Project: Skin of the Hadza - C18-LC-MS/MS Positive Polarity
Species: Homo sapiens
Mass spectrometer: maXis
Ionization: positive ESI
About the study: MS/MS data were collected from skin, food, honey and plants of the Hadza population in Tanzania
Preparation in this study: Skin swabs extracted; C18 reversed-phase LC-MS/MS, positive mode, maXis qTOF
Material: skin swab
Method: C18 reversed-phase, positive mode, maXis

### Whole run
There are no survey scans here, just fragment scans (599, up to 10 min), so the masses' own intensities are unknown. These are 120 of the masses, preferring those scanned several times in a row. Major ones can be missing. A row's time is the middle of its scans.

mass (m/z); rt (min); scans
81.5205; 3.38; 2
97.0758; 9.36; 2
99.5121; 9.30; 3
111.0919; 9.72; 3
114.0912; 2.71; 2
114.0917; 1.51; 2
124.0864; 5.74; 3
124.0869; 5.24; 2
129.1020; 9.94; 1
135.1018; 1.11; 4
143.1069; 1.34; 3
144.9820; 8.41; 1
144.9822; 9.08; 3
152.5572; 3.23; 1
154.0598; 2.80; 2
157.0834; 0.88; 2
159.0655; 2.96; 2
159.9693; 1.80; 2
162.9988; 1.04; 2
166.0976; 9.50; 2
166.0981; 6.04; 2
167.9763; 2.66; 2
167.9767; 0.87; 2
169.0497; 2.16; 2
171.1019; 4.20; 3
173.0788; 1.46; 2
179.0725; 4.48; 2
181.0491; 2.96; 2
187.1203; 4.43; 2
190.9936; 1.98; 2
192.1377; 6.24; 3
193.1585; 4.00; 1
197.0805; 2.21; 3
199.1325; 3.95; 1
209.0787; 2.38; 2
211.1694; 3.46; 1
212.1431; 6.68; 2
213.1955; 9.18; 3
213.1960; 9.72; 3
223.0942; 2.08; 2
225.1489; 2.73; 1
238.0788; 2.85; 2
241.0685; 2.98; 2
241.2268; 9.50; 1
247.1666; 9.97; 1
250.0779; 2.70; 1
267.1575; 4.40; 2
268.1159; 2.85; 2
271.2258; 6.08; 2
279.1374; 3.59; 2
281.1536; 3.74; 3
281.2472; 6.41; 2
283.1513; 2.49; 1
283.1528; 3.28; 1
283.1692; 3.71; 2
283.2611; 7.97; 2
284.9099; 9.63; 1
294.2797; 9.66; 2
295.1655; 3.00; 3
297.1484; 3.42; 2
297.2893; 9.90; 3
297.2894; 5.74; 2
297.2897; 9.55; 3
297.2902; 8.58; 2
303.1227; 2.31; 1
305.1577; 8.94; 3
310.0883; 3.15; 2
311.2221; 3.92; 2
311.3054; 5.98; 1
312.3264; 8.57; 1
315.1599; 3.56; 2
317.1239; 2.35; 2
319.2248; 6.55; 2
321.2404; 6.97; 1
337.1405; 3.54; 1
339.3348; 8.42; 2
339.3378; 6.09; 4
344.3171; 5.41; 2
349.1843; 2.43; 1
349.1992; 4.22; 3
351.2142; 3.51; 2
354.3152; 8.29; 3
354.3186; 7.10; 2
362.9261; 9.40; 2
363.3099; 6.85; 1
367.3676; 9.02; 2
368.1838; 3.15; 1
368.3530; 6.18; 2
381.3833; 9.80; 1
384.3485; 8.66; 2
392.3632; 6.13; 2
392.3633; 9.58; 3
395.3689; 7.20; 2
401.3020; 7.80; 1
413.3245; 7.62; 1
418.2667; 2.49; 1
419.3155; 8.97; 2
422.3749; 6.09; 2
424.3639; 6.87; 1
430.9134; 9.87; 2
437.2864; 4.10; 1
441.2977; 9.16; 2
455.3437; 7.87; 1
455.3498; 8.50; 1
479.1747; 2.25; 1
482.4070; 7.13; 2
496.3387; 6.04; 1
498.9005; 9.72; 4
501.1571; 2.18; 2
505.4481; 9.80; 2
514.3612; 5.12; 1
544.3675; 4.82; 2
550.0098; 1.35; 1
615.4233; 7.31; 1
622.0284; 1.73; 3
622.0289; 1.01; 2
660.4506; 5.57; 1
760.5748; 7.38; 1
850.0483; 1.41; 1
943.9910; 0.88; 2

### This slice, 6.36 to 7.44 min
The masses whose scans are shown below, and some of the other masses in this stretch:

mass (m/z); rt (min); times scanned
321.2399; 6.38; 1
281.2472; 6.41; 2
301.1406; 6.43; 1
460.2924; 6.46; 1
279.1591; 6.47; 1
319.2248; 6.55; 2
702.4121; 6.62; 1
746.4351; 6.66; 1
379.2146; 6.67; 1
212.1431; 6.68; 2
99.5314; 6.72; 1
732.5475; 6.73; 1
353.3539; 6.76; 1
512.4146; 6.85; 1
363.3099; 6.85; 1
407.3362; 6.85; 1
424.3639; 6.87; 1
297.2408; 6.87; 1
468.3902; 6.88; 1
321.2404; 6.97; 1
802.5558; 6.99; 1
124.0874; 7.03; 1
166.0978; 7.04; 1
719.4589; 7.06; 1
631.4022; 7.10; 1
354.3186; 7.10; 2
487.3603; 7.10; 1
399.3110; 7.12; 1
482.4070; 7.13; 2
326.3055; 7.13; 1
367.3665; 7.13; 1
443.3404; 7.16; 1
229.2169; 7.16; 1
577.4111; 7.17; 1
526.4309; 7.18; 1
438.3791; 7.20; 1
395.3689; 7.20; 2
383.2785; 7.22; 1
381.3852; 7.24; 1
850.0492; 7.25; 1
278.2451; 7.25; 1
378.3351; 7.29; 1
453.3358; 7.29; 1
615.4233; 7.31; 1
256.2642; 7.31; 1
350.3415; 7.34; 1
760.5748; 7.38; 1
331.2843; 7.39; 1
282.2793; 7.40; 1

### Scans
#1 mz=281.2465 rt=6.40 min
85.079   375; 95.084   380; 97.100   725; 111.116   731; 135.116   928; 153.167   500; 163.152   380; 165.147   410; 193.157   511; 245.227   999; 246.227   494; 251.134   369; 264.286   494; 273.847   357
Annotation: Best ion formula, uncertain: C18H33O2+. Much of the strong signal is not assigned to this ion.

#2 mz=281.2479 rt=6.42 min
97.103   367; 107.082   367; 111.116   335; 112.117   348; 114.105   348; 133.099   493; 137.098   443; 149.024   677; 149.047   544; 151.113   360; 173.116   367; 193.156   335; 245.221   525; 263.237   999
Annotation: Best ion formula, uncertain: C18H33O2+. Much of the strong signal is not assigned to this ion.

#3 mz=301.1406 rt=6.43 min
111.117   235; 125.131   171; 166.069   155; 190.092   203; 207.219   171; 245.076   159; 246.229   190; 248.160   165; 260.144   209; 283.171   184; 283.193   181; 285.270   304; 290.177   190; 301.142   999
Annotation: Composition C16H22NaO4+; not identified further. This ion alone may not settle the call. Much of the strong signal is not assigned to this ion.

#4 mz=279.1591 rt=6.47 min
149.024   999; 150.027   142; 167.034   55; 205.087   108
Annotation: Tentatively Dibutyl phthalate, CCCCOC(=O)c1ccccc1C(=O)OCCCC or a related isomer (C16H22O4, [M+H]+). Confidence 0.52. Class: Benzene and substituted derivatives.
Assigned peaks: 149.024 C8H5O3+ | 167.034 C8H7O4+ | 205.087 C12H13O3+ loss of C4H10O
Ranked candidates for C16H22O4 [M+H]+: Dibutyl phthalate, CCCCOC(=O)c1ccccc1C(=O)OCCCC (0.19) | 2-O-butan-2-yl 1-O-butyl benzene-1,2-dicarboxylate, CCCCOC(=O)c1ccccc1C(=O)OC(C)CC (0.06) | Diisobutyl phthalate, CC(C)COC(=O)c1ccccc1C(=O)OCC(C)C (0.05) | Octyl hydrogen phthalate, CCCCCCCCOC(=O)c1ccccc1C(=O)O (0.03) | other (0.67)

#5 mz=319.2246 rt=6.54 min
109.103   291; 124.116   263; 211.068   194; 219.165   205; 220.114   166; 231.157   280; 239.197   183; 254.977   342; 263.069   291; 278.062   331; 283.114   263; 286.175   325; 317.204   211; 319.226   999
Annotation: Composition C18H32NaO3+; not identified further. This ion alone may not settle the call. Much of the strong signal is not assigned to this ion.

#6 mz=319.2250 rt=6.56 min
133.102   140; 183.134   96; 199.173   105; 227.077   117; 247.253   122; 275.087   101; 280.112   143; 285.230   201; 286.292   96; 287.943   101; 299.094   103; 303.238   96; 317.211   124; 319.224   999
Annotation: Composition C18H32NaO3+; not identified further. This ion alone may not settle the call.

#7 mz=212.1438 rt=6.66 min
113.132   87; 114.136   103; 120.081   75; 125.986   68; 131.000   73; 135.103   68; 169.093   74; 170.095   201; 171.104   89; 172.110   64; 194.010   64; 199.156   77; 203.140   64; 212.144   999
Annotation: Best ion formula, uncertain: C15H18N+.

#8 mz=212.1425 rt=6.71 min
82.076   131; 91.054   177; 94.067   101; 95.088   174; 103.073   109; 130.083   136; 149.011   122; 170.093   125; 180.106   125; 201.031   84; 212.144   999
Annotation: Best ion formula, uncertain: C15H18N+. A better scan would help confirm this.

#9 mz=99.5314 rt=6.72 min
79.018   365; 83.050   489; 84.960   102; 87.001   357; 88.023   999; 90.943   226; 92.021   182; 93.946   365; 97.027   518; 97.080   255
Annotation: Unassigned.

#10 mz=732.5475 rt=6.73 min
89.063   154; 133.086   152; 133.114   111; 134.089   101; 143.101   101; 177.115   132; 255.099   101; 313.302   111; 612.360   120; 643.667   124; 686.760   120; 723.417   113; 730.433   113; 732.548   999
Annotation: Best ion formula, uncertain: C36H78NO13+.

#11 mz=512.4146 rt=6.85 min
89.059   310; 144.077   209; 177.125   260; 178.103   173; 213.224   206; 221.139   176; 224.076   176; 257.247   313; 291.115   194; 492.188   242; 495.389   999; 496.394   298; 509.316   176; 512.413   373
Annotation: Precursor loses NH3 to 495.389. Small ions: 89.059 C4H9O2+. Often a marker: 89.059 (polyethylene glycol unit); isomers are possible.

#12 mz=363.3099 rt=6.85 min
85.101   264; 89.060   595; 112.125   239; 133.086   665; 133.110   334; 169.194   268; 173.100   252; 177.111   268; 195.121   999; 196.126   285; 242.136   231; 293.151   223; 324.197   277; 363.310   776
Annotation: Best ion formula, uncertain: C20H43O5+.

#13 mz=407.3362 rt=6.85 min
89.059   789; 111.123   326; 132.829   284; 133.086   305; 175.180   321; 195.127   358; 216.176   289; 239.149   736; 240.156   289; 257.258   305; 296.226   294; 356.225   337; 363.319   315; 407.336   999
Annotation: Best ion formula, uncertain: C22H47O6+. This ion alone may not settle the call. Much of the strong signal is not assigned to this ion.

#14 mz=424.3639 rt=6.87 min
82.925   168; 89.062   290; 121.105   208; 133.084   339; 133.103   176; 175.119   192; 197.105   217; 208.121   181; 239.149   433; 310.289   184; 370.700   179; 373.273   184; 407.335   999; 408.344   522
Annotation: Likely Laureth-5, CCCCCCCCCCCCOCCOCCOCCOCCOCCO or a close isomer (C22H46O6, [M+NH4]+). Much of the strong signal is not assigned to this ion.

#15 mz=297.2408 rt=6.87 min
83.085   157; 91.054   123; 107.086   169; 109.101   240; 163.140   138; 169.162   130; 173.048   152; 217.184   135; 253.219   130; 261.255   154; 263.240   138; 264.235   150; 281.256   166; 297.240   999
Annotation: Small ions: 107.086 C8H11+, 91.054 C7H7+, 83.085 C6H11+. Often a marker: 91.054 (benzyl or tropylium); isomers are possible.

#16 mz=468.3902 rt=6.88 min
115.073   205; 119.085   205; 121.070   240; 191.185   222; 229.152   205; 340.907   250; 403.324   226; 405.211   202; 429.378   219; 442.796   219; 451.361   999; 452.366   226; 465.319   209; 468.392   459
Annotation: Composition C24H54NO7+; not identified further. A better scan would help confirm this. Much of the strong signal is not assigned to this ion.

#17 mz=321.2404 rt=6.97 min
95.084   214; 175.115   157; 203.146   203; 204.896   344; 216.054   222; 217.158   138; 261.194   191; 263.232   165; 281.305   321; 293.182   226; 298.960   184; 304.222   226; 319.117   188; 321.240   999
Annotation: Best ion formula, uncertain: C18H34NaO3+. This ion alone may not settle the call. Much of the strong signal is not assigned to this ion.

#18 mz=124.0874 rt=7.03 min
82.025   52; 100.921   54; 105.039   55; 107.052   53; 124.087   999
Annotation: Best ion formula, uncertain: C6H10N3+.

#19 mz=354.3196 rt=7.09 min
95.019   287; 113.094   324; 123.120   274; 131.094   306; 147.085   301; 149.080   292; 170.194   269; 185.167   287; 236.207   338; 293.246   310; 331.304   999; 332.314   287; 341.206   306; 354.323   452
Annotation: Unassigned.

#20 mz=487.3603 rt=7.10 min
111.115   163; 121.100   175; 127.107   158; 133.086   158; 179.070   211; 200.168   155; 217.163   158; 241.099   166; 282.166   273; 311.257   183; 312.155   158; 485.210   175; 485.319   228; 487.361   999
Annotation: Best ion formula, uncertain: C25H52NaO7+. This ion alone may not settle the call. Much of the strong signal is not assigned to this ion.

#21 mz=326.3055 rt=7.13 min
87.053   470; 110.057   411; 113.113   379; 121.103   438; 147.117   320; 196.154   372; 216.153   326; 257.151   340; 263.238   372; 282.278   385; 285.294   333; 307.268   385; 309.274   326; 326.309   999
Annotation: Best ion formula, uncertain: C20H40NO2+. Much of the strong signal is not assigned to this ion.

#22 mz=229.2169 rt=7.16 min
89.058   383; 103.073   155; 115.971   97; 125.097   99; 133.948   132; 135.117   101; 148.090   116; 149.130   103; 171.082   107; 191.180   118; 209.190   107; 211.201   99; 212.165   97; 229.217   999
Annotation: Best ion formula, uncertain: C14H29O2+.

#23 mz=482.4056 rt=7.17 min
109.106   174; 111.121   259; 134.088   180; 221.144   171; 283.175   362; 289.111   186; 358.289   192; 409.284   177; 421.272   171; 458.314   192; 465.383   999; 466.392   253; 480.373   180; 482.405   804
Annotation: Composition C25H56NO7+; not identified further. A better scan would help confirm this. Much of the strong signal is not assigned to this ion.

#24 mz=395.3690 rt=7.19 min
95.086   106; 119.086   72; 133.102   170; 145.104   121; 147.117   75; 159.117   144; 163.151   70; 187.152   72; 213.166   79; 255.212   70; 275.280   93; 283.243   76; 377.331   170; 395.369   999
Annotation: Best ion formula, uncertain: C29H47+. A better scan would help confirm this. Confidence 0.69.
Assigned peaks: 95.086 C7H11+ | 119.086 C9H11+ | 133.102 C10H13+ | 147.117 C11H15+ | 159.117 C12H15+ | 213.166 C16H21+ | 255.212 C19H27+ | 283.243 C21H31+ | 395.369 precursor

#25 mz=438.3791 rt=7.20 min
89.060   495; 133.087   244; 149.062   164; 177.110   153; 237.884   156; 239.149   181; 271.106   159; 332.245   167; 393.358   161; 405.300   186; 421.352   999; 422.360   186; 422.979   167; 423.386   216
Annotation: Composition C23H52NO6+; not identified further. A better scan would help confirm this.

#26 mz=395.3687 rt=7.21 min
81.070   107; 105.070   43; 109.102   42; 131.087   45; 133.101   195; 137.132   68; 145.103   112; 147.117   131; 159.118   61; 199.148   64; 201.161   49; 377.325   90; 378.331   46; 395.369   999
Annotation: Best ion formula, uncertain: C29H47+. A better scan would help confirm this. Confidence 0.69.
Assigned peaks: 81.070 C6H9+ | 105.070 C8H9+ | 109.102 C8H13+ | 131.087 C10H11+ | 133.101 C10H13+ | 137.132 C10H17+ | 145.103 C11H13+ | 147.117 C11H15+ | 159.118 C12H15+ | 199.148 C15H19+ | 395.369 precursor

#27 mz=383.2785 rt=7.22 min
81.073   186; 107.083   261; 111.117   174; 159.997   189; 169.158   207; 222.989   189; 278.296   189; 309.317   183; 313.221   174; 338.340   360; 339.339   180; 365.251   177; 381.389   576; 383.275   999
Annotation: Small ions: 111.117 C8H15+.

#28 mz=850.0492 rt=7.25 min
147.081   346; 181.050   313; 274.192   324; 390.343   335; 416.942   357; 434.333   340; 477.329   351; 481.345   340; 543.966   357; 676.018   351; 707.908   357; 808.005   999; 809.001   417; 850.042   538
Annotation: Precursor loses C3H6 to 808.005.

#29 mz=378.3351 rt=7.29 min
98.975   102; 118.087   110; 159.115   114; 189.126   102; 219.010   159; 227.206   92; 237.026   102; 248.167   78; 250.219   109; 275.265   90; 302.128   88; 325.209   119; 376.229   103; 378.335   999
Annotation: Composition C22H45NNaO2+; not identified further. This ion alone may not settle the call.

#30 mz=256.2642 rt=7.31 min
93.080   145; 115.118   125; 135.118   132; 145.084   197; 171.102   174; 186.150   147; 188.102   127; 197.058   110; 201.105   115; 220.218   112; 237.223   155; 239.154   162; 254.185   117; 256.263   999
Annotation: Best ion formula, uncertain: C16H34NO+.

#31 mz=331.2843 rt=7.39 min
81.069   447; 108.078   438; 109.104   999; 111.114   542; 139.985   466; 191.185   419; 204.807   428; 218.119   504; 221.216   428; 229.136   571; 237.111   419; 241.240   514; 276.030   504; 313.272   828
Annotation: Best ion formula, uncertain: C19H39O4+. Much of the strong signal is not assigned to this ion.

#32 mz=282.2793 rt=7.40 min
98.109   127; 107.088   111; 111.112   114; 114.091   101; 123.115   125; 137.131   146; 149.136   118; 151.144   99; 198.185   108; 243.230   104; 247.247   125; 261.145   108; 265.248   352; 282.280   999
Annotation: Composition C18H36NO+; not identified further.

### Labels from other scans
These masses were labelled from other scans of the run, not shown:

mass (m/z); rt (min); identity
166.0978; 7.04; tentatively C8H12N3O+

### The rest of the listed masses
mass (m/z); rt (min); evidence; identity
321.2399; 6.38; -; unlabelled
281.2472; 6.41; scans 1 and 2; tentatively C18H33O2+ (the spectrum may be mixed)
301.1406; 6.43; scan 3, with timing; probably [M+Na]+ of the molecule that gives 279.1591 (tentatively Dibutyl phthalate or an isomer), usually a lab contaminant
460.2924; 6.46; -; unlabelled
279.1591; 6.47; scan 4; tentatively Dibutyl phthalate or an isomer, C16H22O4 [M+H]+, usually a lab contaminant
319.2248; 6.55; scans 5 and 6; probably C18H32NaO3+ (the spectrum may be mixed)
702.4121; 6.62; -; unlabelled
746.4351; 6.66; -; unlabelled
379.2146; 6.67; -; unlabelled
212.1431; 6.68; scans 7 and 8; tentatively C15H18N+
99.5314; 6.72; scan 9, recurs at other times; unlabelled (perhaps background, or a peak's tail)
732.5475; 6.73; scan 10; tentatively C36H78NO13+
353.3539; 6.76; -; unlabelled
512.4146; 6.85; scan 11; unlabelled
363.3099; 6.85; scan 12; tentatively C20H43O5+
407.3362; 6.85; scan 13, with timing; probably [M+H]+ of the molecule that gives 424.3639 (likely Laureth-5 or an isomer), usually a lab contaminant
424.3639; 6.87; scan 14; likely Laureth-5 or an isomer, C22H46O6 [M+NH4]+ (the spectrum may be mixed), usually a lab contaminant
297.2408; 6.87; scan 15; unlabelled
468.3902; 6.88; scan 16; probably C24H54NO7+ (the spectrum may be mixed)
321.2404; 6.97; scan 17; tentatively C18H34NaO3+ (the spectrum may be mixed)
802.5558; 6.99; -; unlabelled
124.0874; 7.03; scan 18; tentatively C6H10N3+
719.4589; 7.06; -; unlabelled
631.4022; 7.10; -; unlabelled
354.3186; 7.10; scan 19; unlabelled
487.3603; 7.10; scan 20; tentatively C25H52NaO7+ (the spectrum may be mixed)
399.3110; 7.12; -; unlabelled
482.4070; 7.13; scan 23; probably C25H56NO7+ (the spectrum may be mixed)
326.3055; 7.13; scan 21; tentatively C20H40NO2+ (the spectrum may be mixed)
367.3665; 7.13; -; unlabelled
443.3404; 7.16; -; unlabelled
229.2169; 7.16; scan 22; tentatively C14H29O2+
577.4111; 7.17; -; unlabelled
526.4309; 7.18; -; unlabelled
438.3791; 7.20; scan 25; probably C23H52NO6+
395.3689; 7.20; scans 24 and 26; tentatively C29H47+
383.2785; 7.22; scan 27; unlabelled
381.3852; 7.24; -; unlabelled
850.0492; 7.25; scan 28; unlabelled
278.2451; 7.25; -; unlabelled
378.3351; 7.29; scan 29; probably C22H45NNaO2+
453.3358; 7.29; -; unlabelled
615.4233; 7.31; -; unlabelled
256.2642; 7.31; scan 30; tentatively C16H34NO+
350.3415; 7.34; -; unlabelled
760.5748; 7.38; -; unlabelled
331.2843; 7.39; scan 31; tentatively C19H39O4+ (the spectrum may be mixed)
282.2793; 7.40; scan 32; probably C18H36NO+

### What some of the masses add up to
- At 6.47 min, 2 masses probably come from one molecule, tentatively Dibutyl phthalate or an isomer (C16H22O4), usually a lab contaminant: 279.1591 [M+H]+ and 301.1406 [M+Na]+.
- At 6.87 min, 2 masses probably come from one molecule, likely Laureth-5 or an isomer (C22H46O6), usually a lab contaminant: 424.3639 [M+NH4]+ and 407.3362 [M+H]+.